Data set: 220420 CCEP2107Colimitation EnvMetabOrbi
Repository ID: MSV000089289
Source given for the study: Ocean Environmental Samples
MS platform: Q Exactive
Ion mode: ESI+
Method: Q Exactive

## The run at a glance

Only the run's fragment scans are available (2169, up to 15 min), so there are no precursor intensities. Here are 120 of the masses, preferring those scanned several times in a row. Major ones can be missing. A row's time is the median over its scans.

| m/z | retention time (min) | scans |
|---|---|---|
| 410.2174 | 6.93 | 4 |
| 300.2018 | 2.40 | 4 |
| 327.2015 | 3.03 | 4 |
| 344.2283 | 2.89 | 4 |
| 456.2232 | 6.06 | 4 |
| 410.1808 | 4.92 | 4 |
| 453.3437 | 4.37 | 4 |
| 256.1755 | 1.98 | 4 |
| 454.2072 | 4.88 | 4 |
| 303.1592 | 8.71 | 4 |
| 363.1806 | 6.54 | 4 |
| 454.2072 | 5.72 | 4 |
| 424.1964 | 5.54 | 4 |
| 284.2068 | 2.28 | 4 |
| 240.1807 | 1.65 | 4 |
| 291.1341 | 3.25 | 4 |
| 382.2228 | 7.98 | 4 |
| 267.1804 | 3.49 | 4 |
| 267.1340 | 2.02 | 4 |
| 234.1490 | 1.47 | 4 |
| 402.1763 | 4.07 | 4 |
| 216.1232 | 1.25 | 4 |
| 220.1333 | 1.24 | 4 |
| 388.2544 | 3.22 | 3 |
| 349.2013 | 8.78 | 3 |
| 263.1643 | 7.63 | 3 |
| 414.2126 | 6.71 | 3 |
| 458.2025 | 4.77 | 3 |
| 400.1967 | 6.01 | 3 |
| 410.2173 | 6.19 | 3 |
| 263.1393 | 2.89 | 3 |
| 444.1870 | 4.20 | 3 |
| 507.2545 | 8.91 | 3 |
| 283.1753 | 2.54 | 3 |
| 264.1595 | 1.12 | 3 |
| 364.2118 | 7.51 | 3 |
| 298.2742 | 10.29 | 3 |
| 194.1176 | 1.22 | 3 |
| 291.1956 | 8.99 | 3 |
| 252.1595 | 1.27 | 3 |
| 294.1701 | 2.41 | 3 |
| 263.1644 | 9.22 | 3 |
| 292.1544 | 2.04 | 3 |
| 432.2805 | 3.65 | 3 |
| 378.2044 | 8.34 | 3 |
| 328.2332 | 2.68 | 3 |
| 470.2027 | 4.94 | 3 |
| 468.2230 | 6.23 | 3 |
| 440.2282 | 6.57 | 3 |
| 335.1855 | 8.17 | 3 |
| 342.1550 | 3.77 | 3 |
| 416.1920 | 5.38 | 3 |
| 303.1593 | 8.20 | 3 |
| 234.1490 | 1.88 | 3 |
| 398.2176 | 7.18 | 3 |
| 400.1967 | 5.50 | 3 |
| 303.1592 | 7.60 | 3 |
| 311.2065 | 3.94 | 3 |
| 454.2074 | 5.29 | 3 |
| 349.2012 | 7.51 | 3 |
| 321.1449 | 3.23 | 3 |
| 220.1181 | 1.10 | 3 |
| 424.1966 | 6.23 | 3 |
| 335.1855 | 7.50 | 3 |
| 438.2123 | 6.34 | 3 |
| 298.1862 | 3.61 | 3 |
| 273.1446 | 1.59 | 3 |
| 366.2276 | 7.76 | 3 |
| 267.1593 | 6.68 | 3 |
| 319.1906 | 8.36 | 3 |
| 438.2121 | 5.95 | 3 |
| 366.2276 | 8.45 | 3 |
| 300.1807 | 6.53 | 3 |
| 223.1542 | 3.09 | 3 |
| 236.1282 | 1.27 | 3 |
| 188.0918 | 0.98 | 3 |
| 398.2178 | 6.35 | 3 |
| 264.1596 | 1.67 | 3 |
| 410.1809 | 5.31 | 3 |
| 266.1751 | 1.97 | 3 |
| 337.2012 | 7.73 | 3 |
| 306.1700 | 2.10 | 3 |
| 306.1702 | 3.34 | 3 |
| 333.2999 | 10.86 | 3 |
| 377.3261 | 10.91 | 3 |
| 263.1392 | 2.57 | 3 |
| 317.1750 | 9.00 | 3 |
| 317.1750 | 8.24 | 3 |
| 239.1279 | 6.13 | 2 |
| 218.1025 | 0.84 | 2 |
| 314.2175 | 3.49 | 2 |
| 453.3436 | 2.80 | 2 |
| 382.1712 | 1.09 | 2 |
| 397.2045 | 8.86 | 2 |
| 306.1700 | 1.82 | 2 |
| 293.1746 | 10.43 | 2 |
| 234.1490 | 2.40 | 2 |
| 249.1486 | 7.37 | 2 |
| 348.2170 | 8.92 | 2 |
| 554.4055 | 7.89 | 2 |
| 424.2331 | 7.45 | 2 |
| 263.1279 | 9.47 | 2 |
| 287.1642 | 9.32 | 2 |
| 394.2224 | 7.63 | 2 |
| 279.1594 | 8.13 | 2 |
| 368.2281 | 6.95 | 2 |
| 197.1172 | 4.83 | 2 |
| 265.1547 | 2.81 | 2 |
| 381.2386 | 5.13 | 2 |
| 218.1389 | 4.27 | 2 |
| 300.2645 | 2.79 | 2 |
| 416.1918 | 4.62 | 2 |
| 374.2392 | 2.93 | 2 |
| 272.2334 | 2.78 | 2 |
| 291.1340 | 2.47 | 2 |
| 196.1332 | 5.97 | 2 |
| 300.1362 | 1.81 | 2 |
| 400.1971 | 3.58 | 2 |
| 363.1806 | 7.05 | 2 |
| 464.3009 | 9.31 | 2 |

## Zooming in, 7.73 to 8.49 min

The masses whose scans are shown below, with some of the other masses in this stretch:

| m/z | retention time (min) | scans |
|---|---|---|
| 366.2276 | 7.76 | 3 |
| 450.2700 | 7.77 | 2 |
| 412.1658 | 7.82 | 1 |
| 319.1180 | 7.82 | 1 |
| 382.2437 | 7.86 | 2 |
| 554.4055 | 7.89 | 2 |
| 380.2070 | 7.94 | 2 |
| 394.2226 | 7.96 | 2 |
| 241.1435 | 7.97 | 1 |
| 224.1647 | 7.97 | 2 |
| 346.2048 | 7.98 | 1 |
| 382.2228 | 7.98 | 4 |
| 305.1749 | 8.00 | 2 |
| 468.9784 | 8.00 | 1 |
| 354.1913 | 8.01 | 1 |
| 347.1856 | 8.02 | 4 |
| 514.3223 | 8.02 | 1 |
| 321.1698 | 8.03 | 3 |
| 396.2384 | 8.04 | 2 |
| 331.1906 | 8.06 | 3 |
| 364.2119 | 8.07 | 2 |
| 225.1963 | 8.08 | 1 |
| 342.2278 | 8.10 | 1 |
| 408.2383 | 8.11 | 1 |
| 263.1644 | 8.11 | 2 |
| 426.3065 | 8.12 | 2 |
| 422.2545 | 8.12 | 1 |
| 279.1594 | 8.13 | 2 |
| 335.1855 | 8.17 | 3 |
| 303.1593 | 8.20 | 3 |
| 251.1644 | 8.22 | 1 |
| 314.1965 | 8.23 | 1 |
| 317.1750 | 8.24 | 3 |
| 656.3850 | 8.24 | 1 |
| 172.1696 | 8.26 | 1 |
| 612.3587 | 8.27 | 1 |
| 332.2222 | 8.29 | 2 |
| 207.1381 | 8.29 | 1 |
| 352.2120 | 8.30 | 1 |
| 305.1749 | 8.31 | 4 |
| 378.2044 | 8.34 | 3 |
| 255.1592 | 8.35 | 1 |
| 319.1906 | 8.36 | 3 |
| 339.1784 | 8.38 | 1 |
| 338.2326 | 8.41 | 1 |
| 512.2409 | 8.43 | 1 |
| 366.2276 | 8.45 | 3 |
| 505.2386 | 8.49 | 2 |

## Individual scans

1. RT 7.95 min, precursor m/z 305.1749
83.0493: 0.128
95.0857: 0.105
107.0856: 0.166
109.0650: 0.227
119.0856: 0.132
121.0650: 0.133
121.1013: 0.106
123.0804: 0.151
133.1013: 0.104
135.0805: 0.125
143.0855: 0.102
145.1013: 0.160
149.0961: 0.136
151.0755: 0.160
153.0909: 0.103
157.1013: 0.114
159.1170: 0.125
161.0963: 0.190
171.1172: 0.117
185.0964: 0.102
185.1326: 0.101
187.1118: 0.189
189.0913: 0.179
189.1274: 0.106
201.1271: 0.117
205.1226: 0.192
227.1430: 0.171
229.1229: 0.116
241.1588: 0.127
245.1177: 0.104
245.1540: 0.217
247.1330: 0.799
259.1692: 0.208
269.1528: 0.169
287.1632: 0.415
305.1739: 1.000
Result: Ion formula C18H25O4+; adduct and structure open.
Peak assignments:
- 83.0493 = C5H7O+
- 95.0857 = C7H11+
- 107.0856 = C8H11+
- 109.0650 = C7H9O+
- 119.0856 = C9H11+
- 121.0650 = C8H9O+
- 123.0804 = C8H11O+
- 135.0805 = C9H11O+
- 143.0855 = C11H11+
- 149.0961 = C10H13O+
- 151.0755 = C9H11O2+
- 153.0909 = C9H13O2+
- 157.1013 = C12H13+
- 159.1170 = C12H15+
- 161.0963 = C11H13O+
- 171.1172 = C13H15+
- 185.0964 = C13H13O+
- 185.1326 = C14H17+
- 187.1118 = C13H15O+
- 189.0913 = C12H13O2+
- 189.1274 = C13H17O+
- 201.1271 = C14H17O+
- 205.1226 = C13H17O2+
- 227.1430 = C16H19O+
- 229.1229 = C15H17O2+
- 241.1588 = C17H21O+
- 245.1177 = C15H17O3+
- 245.1540 = C16H21O2+
- 247.1330 = C15H19O3+
- 259.1692 = C17H23O2+
- 305.1739 = C18H25O4+ precursor

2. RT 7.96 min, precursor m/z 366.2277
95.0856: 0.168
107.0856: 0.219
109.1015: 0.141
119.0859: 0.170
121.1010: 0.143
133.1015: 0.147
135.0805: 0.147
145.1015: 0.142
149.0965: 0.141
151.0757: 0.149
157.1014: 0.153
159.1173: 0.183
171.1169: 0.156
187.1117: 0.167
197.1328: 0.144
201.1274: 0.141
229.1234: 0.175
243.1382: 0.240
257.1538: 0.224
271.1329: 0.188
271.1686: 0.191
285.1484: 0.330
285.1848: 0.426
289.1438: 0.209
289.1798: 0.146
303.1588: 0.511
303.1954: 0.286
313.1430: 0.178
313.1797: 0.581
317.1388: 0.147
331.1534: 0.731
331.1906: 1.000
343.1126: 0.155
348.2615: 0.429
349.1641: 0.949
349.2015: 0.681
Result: Ion C20H32NO5+, likely [M+NH4]+ of C20H28O5; structure open.
Peak assignments:
- 95.0856 = C7H11+
- 107.0856 = C8H11+
- 109.1015 = C8H13+
- 119.0859 = C9H11+
- 135.0805 = C9H11O+
- 149.0965 = C10H13O+
- 151.0757 = C9H11O2+
- 157.1014 = C12H13+
- 159.1173 = C12H15+
- 171.1169 = C13H15+
- 187.1117 = C13H15O+
- 197.1328 = C15H17+
- 201.1274 = C14H17O+
- 257.1538 = C17H21O2+
- 271.1329 = C17H19O3+
- 271.1686 = C18H23O2+
- 285.1484 = C18H21O3+
- 285.1848 = C19H25O2+
- 289.1438 = C17H21O4+
- 289.1798 = C18H25O3+
- 303.1588 = C18H23O4+
- 303.1954 = C19H27O3+
- 313.1797 = C20H25O3+
- 331.1906 = C20H27O4+
- 349.2015 = C20H29O5+

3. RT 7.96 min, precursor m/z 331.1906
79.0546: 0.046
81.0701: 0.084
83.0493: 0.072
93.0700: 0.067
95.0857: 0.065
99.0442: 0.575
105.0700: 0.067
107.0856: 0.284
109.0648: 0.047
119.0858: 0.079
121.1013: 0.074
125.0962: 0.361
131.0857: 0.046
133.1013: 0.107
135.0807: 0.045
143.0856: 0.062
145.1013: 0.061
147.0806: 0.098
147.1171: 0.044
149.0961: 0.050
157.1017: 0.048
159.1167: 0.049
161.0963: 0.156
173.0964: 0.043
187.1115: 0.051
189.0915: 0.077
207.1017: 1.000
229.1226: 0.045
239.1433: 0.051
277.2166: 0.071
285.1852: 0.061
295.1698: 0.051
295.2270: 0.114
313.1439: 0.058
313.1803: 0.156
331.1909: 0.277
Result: Ion formula C20H27O4+; adduct and structure open.
Peak assignments:
- 79.0546 = C6H7+
- 81.0701 = C6H9+
- 83.0493 = C5H7O+
- 93.0700 = C7H9+
- 95.0857 = C7H11+
- 99.0442 = C5H7O2+
- 105.0700 = C8H9+
- 107.0856 = C8H11+
- 109.0648 = C7H9O+
- 119.0858 = C9H11+
- 125.0962 = C8H13O+
- 131.0857 = C10H11+
- 135.0807 = C9H11O+
- 143.0856 = C11H11+
- 147.0806 = C10H11O+
- 147.1171 = C11H15+
- 149.0961 = C10H13O+
- 157.1017 = C12H13+
- 159.1167 = C12H15+
- 161.0963 = C11H13O+
- 173.0964 = C12H13O+
- 187.1115 = C13H15O+
- 189.0915 = C12H13O2+
- 207.1017 = C12H15O3+
- 229.1226 = C15H17O2+
- 239.1433 = C17H19O+
- 285.1852 = C19H25O2+
- 295.1698 = C20H23O2+
- 313.1803 = C20H25O3+
- 331.1909 = C20H27O4+ precursor

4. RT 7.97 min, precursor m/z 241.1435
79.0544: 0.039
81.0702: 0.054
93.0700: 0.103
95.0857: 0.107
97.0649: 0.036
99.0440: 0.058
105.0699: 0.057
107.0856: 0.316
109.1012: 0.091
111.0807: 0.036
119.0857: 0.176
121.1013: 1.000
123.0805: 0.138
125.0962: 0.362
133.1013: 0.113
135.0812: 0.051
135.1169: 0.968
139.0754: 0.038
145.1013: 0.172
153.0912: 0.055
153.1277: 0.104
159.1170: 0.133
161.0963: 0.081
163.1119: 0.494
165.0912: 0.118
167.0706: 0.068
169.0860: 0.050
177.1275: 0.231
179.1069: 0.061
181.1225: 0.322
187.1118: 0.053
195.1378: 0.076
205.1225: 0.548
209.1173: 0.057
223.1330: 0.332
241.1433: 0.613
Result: Ion C13H21O4+, likely [M+H]+ of C13H20O4; structure open.
Peak assignments:
- 81.0702 = C6H9+
- 93.0700 = C7H9+
- 95.0857 = C7H11+
- 99.0440 = C5H7O2+
- 105.0699 = C8H9+
- 107.0856 = C8H11+
- 109.1012 = C8H13+
- 119.0857 = C9H11+
- 123.0805 = C8H11O+
- 125.0962 = C8H13O+
- 135.0812 = C9H11O+
- 135.1169 = C10H15+
- 153.0912 = C9H13O2+
- 153.1277 = C10H17O+
- 159.1170 = C12H15+
- 161.0963 = C11H13O+
- 163.1119 = C11H15O+
- 165.0912 = C10H13O2+
- 167.0706 = C9H11O3+
- 169.0860 = C9H13O3+
- 177.1275 = C12H17O+
- 179.1069 = C11H15O2+
- 181.1225 = C11H17O2+
- 187.1118 = C13H15O+
- 195.1378 = C12H19O2+
- 205.1225 = C13H17O2+
- 209.1173 = C12H17O3+
- 223.1330 = C13H19O3+
- 241.1433 = C13H21O4+ precursor

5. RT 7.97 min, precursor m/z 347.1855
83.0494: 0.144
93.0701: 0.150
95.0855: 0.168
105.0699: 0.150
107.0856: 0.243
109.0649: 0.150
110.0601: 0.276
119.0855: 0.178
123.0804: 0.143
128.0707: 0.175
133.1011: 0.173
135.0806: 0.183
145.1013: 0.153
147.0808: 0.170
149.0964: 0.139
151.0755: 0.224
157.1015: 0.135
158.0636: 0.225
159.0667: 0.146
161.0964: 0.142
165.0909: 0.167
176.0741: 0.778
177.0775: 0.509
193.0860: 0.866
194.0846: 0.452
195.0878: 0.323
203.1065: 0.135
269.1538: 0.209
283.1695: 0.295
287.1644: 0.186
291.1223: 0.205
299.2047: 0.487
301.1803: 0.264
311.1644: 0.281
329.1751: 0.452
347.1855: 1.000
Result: Ion formula C20H27O5+; adduct and structure open.
Peak assignments:
- 83.0494 = C5H7O+
- 93.0701 = C7H9+
- 95.0855 = C7H11+
- 105.0699 = C8H9+
- 107.0856 = C8H11+
- 109.0649 = C7H9O+
- 119.0855 = C9H11+
- 123.0804 = C8H11O+
- 135.0806 = C9H11O+
- 147.0808 = C10H11O+
- 149.0964 = C10H13O+
- 151.0755 = C9H11O2+
- 157.1015 = C12H13+
- 161.0964 = C11H13O+
- 165.0909 = C10H13O2+
- 193.0860 = C11H13O3+
- 203.1065 = C13H15O2+
- 269.1538 = C18H21O2+
- 283.1695 = C19H23O2+
- 287.1644 = C18H23O3+
- 291.1223 = C16H19O5+
- 301.1803 = C19H25O3+
- 311.1644 = C20H23O3+
- 329.1751 = C20H25O4+
- 347.1855 = C20H27O5+ precursor

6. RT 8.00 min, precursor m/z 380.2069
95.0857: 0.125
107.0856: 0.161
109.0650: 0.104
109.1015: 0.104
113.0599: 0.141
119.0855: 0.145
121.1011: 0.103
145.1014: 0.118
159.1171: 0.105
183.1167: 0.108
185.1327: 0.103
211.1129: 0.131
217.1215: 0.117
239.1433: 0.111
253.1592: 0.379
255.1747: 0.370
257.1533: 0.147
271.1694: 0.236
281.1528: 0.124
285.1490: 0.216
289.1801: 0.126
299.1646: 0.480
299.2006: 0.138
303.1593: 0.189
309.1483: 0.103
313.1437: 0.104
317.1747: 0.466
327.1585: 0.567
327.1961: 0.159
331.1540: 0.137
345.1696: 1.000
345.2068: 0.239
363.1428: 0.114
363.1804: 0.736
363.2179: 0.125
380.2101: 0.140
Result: Ion C20H30NO6+, likely [M+NH4]+ of C20H26O6; structure open.
Peak assignments:
- 95.0857 = C7H11+
- 107.0856 = C8H11+
- 109.0650 = C7H9O+
- 109.1015 = C8H13+
- 113.0599 = C6H9O2+
- 119.0855 = C9H11+
- 159.1171 = C12H15+
- 183.1167 = C14H15+
- 185.1327 = C14H17+
- 217.1215 = C14H17O2+
- 239.1433 = C17H19O+
- 253.1592 = C18H21O+
- 255.1747 = C18H23O+
- 257.1533 = C17H21O2+
- 271.1694 = C18H23O2+
- 285.1490 = C18H21O3+
- 289.1801 = C18H25O3+
- 299.1646 = C19H23O3+
- 303.1593 = C18H23O4+
- 309.1483 = C20H21O3+
- 313.1437 = C19H21O4+
- 317.1747 = C19H25O4+
- 327.1585 = C20H23O4+
- 331.1540 = C19H23O5+
- 345.1696 = C20H25O5+
- 363.1804 = C20H27O6+
- 380.2101 = C20H30NO6+ precursor

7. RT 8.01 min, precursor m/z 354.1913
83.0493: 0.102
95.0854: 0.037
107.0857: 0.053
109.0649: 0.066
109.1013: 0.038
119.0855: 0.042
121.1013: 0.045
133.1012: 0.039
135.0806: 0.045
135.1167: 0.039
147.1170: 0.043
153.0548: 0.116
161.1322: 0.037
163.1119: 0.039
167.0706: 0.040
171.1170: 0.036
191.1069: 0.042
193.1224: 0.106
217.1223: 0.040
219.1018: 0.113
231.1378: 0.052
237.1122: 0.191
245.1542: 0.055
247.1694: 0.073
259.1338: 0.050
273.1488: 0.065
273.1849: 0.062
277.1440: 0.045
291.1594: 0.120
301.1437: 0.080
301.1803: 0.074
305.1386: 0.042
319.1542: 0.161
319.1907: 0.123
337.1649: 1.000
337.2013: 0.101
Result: Ion C18H28NO6+, likely [M+NH4]+ of C18H24O6; structure open.
Peak assignments:
- 83.0493 = C5H7O+
- 107.0857 = C8H11+
- 109.0649 = C7H9O+
- 119.0855 = C9H11+
- 135.0806 = C9H11O+
- 147.1170 = C11H15+
- 153.0548 = C8H9O3+
- 167.0706 = C9H11O3+
- 191.1069 = C12H15O2+
- 193.1224 = C12H17O2+
- 217.1223 = C14H17O2+
- 219.1018 = C13H15O3+
- 231.1378 = C15H19O2+
- 237.1122 = C13H17O4+
- 245.1542 = C16H21O2+
- 247.1694 = C16H23O2+
- 259.1338 = C16H19O3+
- 273.1488 = C17H21O3+
- 277.1440 = C16H21O4+
- 291.1594 = C17H23O4+
- 301.1437 = C18H21O4+
- 305.1386 = C17H21O5+
- 319.1542 = C18H23O5+
- 337.1649 = C18H25O6+

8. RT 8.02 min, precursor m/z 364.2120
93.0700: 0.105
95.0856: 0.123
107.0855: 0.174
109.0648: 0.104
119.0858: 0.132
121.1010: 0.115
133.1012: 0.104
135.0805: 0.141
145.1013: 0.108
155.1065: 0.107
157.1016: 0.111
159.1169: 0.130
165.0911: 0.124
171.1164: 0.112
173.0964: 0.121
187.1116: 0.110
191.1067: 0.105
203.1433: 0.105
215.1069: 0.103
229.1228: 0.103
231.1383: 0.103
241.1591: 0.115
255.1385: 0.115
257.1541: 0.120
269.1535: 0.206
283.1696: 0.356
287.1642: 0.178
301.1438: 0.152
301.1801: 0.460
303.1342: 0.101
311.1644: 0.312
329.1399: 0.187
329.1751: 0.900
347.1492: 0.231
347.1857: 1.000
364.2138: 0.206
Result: Ion C20H30NO5+, likely [M+NH4]+ of C20H26O5; structure open.
Peak assignments:
- 93.0700 = C7H9+
- 95.0856 = C7H11+
- 107.0855 = C8H11+
- 109.0648 = C7H9O+
- 119.0858 = C9H11+
- 135.0805 = C9H11O+
- 155.1065 = C9H15O2+
- 157.1016 = C12H13+
- 159.1169 = C12H15+
- 165.0911 = C10H13O2+
- 171.1164 = C13H15+
- 173.0964 = C12H13O+
- 187.1116 = C13H15O+
- 191.1067 = C12H15O2+
- 203.1433 = C14H19O+
- 215.1069 = C14H15O2+
- 229.1228 = C15H17O2+
- 231.1383 = C15H19O2+
- 241.1591 = C17H21O+
- 255.1385 = C17H19O2+
- 257.1541 = C17H21O2+
- 269.1535 = C18H21O2+
- 283.1696 = C19H23O2+
- 287.1642 = C18H23O3+
- 301.1438 = C18H21O4+
- 301.1801 = C19H25O3+
- 311.1644 = C20H23O3+
- 329.1751 = C20H25O4+
- 347.1857 = C20H27O5+
- 364.2138 = C20H30NO5+ precursor

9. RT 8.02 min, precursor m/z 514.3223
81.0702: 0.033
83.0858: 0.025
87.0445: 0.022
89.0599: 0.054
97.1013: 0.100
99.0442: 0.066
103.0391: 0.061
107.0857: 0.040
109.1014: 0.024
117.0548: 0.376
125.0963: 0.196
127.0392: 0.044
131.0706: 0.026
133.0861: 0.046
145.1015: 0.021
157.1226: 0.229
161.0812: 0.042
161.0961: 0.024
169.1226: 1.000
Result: Ion C23H48NO11+, likely [M+NH4]+ of C23H44O11; structure open.
Peak assignments:
- 89.0599 = C4H9O2+
- 97.1013 = C7H13+
- 99.0442 = C5H7O2+
- 103.0391 = C4H7O3+
- 117.0548 = C5H9O3+
- 125.0963 = C8H13O+
- 127.0392 = C6H7O3+
- 157.1226 = C9H17O2+
- 161.0812 = C7H13O4+
- 169.1226 = C10H17O2+

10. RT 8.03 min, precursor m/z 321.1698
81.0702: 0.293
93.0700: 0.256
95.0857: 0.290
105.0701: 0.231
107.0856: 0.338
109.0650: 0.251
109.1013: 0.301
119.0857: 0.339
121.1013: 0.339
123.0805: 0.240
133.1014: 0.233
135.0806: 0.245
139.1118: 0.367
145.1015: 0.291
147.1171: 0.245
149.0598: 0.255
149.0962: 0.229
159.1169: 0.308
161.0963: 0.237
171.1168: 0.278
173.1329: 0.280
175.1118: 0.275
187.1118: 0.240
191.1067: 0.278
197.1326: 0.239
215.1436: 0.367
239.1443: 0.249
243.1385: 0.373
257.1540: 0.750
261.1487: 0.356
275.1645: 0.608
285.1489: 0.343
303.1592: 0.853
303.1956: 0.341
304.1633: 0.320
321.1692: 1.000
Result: Ion C18H25O5+, likely [M+H]+ of C18H24O5; structure open.
Peak assignments:
- 81.0702 = C6H9+
- 93.0700 = C7H9+
- 95.0857 = C7H11+
- 105.0701 = C8H9+
- 107.0856 = C8H11+
- 109.0650 = C7H9O+
- 109.1013 = C8H13+
- 119.0857 = C9H11+
- 123.0805 = C8H11O+
- 135.0806 = C9H11O+
- 139.1118 = C9H15O+
- 147.1171 = C11H15+
- 149.0598 = C9H9O2+
- 149.0962 = C10H13O+
- 159.1169 = C12H15+
- 161.0963 = C11H13O+
- 171.1168 = C13H15+
- 173.1329 = C13H17+
- 175.1118 = C12H15O+
- 187.1118 = C13H15O+
- 191.1067 = C12H15O2+
- 197.1326 = C15H17+
- 215.1436 = C15H19O+
- 243.1385 = C16H19O2+
- 257.1540 = C17H21O2+
- 261.1487 = C16H21O3+
- 275.1645 = C17H23O3+
- 285.1489 = C18H21O3+
- 303.1592 = C18H23O4+
- 321.1692 = C18H25O5+ precursor

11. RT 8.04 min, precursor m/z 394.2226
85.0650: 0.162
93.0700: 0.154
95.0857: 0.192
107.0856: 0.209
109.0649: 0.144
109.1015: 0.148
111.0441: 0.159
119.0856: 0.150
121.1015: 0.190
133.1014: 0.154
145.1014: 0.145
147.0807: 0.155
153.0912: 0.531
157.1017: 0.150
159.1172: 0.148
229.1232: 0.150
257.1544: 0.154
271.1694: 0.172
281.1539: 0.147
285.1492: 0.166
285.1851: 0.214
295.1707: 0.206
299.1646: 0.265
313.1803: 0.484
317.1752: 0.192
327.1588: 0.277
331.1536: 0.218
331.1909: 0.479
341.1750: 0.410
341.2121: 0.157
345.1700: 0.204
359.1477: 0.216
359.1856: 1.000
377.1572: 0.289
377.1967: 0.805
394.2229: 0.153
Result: Ion C21H32NO6+, likely [M+NH4]+ of C21H28O6; structure open.
Peak assignments:
- 85.0650 = C5H9O+
- 93.0700 = C7H9+
- 95.0857 = C7H11+
- 107.0856 = C8H11+
- 109.0649 = C7H9O+
- 109.1015 = C8H13+
- 111.0441 = C6H7O2+
- 119.0856 = C9H11+
- 147.0807 = C10H11O+
- 153.0912 = C9H13O2+
- 157.1017 = C12H13+
- 159.1172 = C12H15+
- 229.1232 = C15H17O2+
- 257.1544 = C17H21O2+
- 271.1694 = C18H23O2+
- 281.1539 = C19H21O2+
- 285.1492 = C18H21O3+
- 285.1851 = C19H25O2+
- 299.1646 = C19H23O3+
- 313.1803 = C20H25O3+
- 317.1752 = C19H25O4+
- 327.1588 = C20H23O4+
- 331.1536 = C19H23O5+
- 331.1909 = C20H27O4+
- 341.1750 = C21H25O4+
- 345.1700 = C20H25O5+
- 359.1856 = C21H27O5+
- 377.1967 = C21H29O6+
- 394.2229 = C21H32NO6+ precursor

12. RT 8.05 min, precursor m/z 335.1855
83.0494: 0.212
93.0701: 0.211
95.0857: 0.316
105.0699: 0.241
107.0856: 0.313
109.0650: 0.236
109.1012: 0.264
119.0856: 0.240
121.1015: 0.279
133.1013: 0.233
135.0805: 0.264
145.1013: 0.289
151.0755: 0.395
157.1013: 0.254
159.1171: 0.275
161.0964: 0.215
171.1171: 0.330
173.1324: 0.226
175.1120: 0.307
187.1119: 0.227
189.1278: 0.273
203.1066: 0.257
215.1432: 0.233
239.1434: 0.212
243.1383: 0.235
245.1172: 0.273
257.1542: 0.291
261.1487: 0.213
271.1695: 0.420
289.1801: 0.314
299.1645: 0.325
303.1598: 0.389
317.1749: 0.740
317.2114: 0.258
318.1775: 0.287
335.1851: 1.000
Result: Ion formula C19H27O5+; adduct and structure open.
Peak assignments:
- 83.0494 = C5H7O+
- 93.0701 = C7H9+
- 95.0857 = C7H11+
- 105.0699 = C8H9+
- 107.0856 = C8H11+
- 109.0650 = C7H9O+
- 109.1012 = C8H13+
- 119.0856 = C9H11+
- 135.0805 = C9H11O+
- 151.0755 = C9H11O2+
- 157.1013 = C12H13+
- 159.1171 = C12H15+
- 161.0964 = C11H13O+
- 171.1171 = C13H15+
- 173.1324 = C13H17+
- 175.1120 = C12H15O+
- 187.1119 = C13H15O+
- 189.1278 = C13H17O+
- 203.1066 = C13H15O2+
- 215.1432 = C15H19O+
- 239.1434 = C17H19O+
- 243.1383 = C16H19O2+
- 245.1172 = C15H17O3+
- 257.1542 = C17H21O2+
- 261.1487 = C16H21O3+
- 271.1695 = C18H23O2+
- 289.1801 = C18H25O3+
- 299.1645 = C19H23O3+
- 303.1598 = C18H23O4+
- 317.1749 = C19H25O4+
- 335.1851 = C19H27O5+ precursor

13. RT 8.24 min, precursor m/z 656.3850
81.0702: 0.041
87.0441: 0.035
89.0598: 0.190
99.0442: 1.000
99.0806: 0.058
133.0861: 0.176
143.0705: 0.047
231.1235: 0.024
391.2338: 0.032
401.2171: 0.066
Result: Ion C30H58NO14+, likely [M+NH4]+ of C30H54O14; structure open. Likely class: Carboxylic acids and derivatives.
Peak assignments:
- 81.0702 = C6H9+
- 89.0598 = C4H9O2+
- 99.0442 = C5H7O2+
- 99.0806 = C6H11O+
- 143.0705 = C7H11O3+

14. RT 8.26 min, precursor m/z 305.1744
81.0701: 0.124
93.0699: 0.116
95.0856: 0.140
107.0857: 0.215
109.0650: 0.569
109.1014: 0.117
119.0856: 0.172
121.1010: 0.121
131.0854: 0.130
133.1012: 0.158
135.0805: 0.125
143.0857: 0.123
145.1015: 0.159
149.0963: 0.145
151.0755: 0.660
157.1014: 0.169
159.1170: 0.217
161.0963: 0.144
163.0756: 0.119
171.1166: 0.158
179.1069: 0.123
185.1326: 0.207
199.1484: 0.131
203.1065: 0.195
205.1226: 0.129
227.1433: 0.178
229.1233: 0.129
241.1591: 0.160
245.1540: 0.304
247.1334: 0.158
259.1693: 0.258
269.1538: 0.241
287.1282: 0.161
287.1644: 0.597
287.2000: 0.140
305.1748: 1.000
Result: Ion formula C18H25O4+; adduct and structure open.
Peak assignments:
- 81.0701 = C6H9+
- 93.0699 = C7H9+
- 95.0856 = C7H11+
- 107.0857 = C8H11+
- 109.0650 = C7H9O+
- 109.1014 = C8H13+
- 119.0856 = C9H11+
- 131.0854 = C10H11+
- 135.0805 = C9H11O+
- 143.0857 = C11H11+
- 149.0963 = C10H13O+
- 151.0755 = C9H11O2+
- 157.1014 = C12H13+
- 159.1170 = C12H15+
- 161.0963 = C11H13O+
- 163.0756 = C10H11O2+
- 171.1166 = C13H15+
- 179.1069 = C11H15O2+
- 185.1326 = C14H17+
- 199.1484 = C15H19+
- 203.1065 = C13H15O2+
- 205.1226 = C13H17O2+
- 227.1433 = C16H19O+
- 229.1233 = C15H17O2+
- 241.1591 = C17H21O+
- 245.1540 = C16H21O2+
- 247.1334 = C15H19O3+
- 259.1693 = C17H23O2+
- 269.1538 = C18H21O2+
- 287.1644 = C18H23O3+
- 305.1748 = C18H25O4+ precursor

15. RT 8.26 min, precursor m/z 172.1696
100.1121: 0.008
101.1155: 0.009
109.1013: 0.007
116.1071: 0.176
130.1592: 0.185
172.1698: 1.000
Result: Ion C10H22NO+, likely [M+H]+ of C10H21NO; structure open.
Peak assignments:
- 100.1121 = C6H14N+
- 116.1071 = C6H14NO+
- 130.1592 = C8H20N+
- 172.1698 = C10H22NO+ precursor
Structure candidates for C10H21NO [M+H]+, most likely first:
- N,N-Dibutylacetamide, CCCCN(CCCC)C(C)=O, p=17%
- not listed, p=83%

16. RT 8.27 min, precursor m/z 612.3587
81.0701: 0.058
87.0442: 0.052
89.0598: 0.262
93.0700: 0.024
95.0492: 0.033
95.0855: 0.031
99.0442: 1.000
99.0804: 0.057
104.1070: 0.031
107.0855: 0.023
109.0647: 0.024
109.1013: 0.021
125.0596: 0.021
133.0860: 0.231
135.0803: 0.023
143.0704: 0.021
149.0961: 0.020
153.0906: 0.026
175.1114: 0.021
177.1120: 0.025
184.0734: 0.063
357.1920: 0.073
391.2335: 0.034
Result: Ion C28H54NO13+, likely [M+NH4]+ of C28H50O13; structure open.
Peak assignments:
- 81.0701 = C6H9+
- 87.0442 = C4H7O2+
- 89.0598 = C4H9O2+
- 99.0442 = C5H7O2+
- 99.0804 = C6H11O+

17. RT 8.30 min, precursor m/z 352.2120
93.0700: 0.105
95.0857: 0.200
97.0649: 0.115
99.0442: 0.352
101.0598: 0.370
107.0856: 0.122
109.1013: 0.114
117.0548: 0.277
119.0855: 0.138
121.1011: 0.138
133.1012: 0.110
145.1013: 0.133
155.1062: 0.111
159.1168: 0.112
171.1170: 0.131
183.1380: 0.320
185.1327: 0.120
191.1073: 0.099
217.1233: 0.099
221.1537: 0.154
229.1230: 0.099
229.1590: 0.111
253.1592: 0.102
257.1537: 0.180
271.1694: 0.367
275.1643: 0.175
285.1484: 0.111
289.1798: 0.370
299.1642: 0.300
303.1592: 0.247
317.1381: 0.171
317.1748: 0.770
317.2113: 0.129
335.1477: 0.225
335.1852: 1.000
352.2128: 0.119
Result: Ion C19H30NO5+, likely [M+NH4]+ of C19H26O5; structure open.
Peak assignments:
- 93.0700 = C7H9+
- 95.0857 = C7H11+
- 97.0649 = C6H9O+
- 99.0442 = C5H7O2+
- 101.0598 = C5H9O2+
- 107.0856 = C8H11+
- 109.1013 = C8H13+
- 117.0548 = C5H9O3+
- 119.0855 = C9H11+
- 155.1062 = C9H15O2+
- 159.1168 = C12H15+
- 171.1170 = C13H15+
- 183.1380 = C11H19O2+
- 185.1327 = C14H17+
- 191.1073 = C12H15O2+
- 217.1233 = C14H17O2+
- 221.1537 = C14H21O2+
- 229.1590 = C16H21O+
- 253.1592 = C18H21O+
- 257.1537 = C17H21O2+
- 271.1694 = C18H23O2+
- 275.1643 = C17H23O3+
- 285.1484 = C18H21O3+
- 289.1798 = C18H25O3+
- 299.1642 = C19H23O3+
- 303.1592 = C18H23O4+
- 317.1748 = C19H25O4+
- 335.1852 = C19H27O5+
- 352.2128 = C19H30NO5+ precursor

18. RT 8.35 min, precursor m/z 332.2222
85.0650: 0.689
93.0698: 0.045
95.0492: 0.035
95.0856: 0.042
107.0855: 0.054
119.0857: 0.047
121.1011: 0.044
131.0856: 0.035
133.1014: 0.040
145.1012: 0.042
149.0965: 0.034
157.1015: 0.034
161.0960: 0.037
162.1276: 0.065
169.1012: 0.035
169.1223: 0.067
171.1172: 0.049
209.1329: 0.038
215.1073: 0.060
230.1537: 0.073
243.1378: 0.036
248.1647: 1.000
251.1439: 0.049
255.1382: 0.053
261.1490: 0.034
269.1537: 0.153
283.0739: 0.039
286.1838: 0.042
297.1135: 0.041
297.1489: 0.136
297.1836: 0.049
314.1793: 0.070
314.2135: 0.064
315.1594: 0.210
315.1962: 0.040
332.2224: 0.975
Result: Ion formula C20H30NO3+; adduct and structure open.
Peak assignments:
- 85.0650 = C5H9O+
- 93.0698 = C7H9+
- 95.0856 = C7H11+
- 107.0855 = C8H11+
- 119.0857 = C9H11+
- 162.1276 = C11H16N+
- 169.1223 = C10H17O2+
- 171.1172 = C13H15+
- 215.1073 = C14H15O2+
- 230.1537 = C15H20NO+
- 248.1647 = C15H22NO2+
- 251.1439 = C18H19O+
- 255.1382 = C17H19O2+
- 269.1537 = C18H21O2+
- 315.1962 = C20H27O3+
- 332.2224 = C20H30NO3+ precursor

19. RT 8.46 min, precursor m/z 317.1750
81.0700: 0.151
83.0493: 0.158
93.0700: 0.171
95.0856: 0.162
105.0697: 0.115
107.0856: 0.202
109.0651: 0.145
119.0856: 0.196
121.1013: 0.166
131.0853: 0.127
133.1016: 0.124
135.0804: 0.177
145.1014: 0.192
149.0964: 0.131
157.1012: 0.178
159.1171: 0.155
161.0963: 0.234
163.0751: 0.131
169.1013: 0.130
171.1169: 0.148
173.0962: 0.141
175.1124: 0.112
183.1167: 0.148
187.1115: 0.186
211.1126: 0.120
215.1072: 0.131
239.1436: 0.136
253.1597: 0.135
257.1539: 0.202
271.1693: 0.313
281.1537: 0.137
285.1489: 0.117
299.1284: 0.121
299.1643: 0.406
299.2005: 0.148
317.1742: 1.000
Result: Appears at about the same time as scan 17, and together they fit one molecule, C19H26O5, as [M+NH4]+ there and [M+H-H2O]+ here. That would make the ion C19H25O4+.
Peak assignments:
- 81.0700 = C6H9+
- 83.0493 = C5H7O+
- 93.0700 = C7H9+
- 95.0856 = C7H11+
- 105.0697 = C8H9+
- 107.0856 = C8H11+
- 109.0651 = C7H9O+
- 119.0856 = C9H11+
- 131.0853 = C10H11+
- 135.0804 = C9H11O+
- 149.0964 = C10H13O+
- 157.1012 = C12H13+
- 159.1171 = C12H15+
- 161.0963 = C11H13O+
- 163.0751 = C10H11O2+
- 169.1013 = C13H13+
- 171.1169 = C13H15+
- 173.0962 = C12H13O+
- 175.1124 = C12H15O+
- 183.1167 = C14H15+
- 187.1115 = C13H15O+
- 211.1126 = C15H15O+
- 215.1072 = C14H15O2+
- 239.1436 = C17H19O+
- 253.1597 = C18H21O+
- 257.1539 = C17H21O2+
- 271.1693 = C18H23O2+
- 281.1537 = C19H21O2+
- 285.1489 = C18H21O3+
- 299.1643 = C19H23O3+
- 317.1742 = C19H25O4+ precursor

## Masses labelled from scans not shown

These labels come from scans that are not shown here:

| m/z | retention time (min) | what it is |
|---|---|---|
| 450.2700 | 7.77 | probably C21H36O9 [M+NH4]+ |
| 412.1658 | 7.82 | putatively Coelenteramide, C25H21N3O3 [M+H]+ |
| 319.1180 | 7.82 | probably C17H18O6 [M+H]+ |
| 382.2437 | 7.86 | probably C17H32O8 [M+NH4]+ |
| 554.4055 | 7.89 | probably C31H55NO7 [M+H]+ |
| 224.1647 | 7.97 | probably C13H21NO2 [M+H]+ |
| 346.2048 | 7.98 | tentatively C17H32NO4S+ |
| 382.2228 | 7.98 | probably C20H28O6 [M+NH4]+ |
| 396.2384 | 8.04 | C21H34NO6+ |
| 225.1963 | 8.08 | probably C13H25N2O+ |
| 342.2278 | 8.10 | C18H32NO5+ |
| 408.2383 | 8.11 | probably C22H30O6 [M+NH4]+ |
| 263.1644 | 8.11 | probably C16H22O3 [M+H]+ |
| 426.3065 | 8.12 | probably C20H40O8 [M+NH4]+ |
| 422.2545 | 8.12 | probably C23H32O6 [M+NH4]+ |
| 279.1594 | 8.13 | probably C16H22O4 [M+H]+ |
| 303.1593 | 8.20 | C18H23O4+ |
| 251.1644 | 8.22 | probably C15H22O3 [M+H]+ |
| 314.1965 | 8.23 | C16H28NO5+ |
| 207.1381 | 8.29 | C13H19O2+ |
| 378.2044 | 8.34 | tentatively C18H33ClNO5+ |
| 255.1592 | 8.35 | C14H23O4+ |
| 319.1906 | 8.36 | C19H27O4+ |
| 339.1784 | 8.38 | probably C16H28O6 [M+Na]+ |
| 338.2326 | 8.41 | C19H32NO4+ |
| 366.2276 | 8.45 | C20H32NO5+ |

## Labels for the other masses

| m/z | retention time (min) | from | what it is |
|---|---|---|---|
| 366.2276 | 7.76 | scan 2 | probably C20H28O5 [M+NH4]+ |
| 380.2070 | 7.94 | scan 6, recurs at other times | probably C20H26O6 [M+NH4]+ (perhaps background, or a peak's tail) |
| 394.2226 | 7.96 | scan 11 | probably C21H28O6 [M+NH4]+ |
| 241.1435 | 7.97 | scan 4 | probably C13H20O4 [M+H]+ |
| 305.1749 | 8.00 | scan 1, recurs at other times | C18H25O4+ (perhaps background, or a peak's tail) |
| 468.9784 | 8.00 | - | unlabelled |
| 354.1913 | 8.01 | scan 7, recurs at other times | probably C18H24O6 [M+NH4]+ (perhaps background, or a peak's tail) |
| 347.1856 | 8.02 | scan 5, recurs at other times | C20H27O5+ (perhaps background, or a peak's tail) |
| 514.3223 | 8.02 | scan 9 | probably C23H44O11 [M+NH4]+, in a PEG-type series, so probably a contaminant |
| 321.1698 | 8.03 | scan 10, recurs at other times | probably C18H24O5 [M+H]+ (perhaps background, or a peak's tail) |
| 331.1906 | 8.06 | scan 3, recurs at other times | C20H27O4+ (perhaps background, or a peak's tail) |
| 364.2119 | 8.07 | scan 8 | probably C20H26O5 [M+NH4]+ |
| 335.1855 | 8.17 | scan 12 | C19H27O5+ |
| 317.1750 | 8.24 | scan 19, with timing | probably [M+H-H2O]+ of the molecule that gives 352.2120 (C19H26O5) |
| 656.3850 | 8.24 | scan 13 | probably C30H54O14 [M+NH4]+ |
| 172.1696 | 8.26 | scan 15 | probably C10H21NO [M+H]+ |
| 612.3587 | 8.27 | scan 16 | probably C28H50O13 [M+NH4]+ |
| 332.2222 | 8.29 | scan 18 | C20H30NO3+ |
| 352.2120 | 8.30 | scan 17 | probably C19H26O5 [M+NH4]+ |
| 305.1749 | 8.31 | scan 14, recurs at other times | C18H25O4+ (perhaps background, or a peak's tail) |
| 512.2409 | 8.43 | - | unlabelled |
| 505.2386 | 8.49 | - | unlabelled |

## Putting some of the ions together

- At 8.30 min, 2 masses probably come from one molecule, C19H26O5: 352.2120 [M+NH4]+ and 317.1750 [M+H-H2O]+.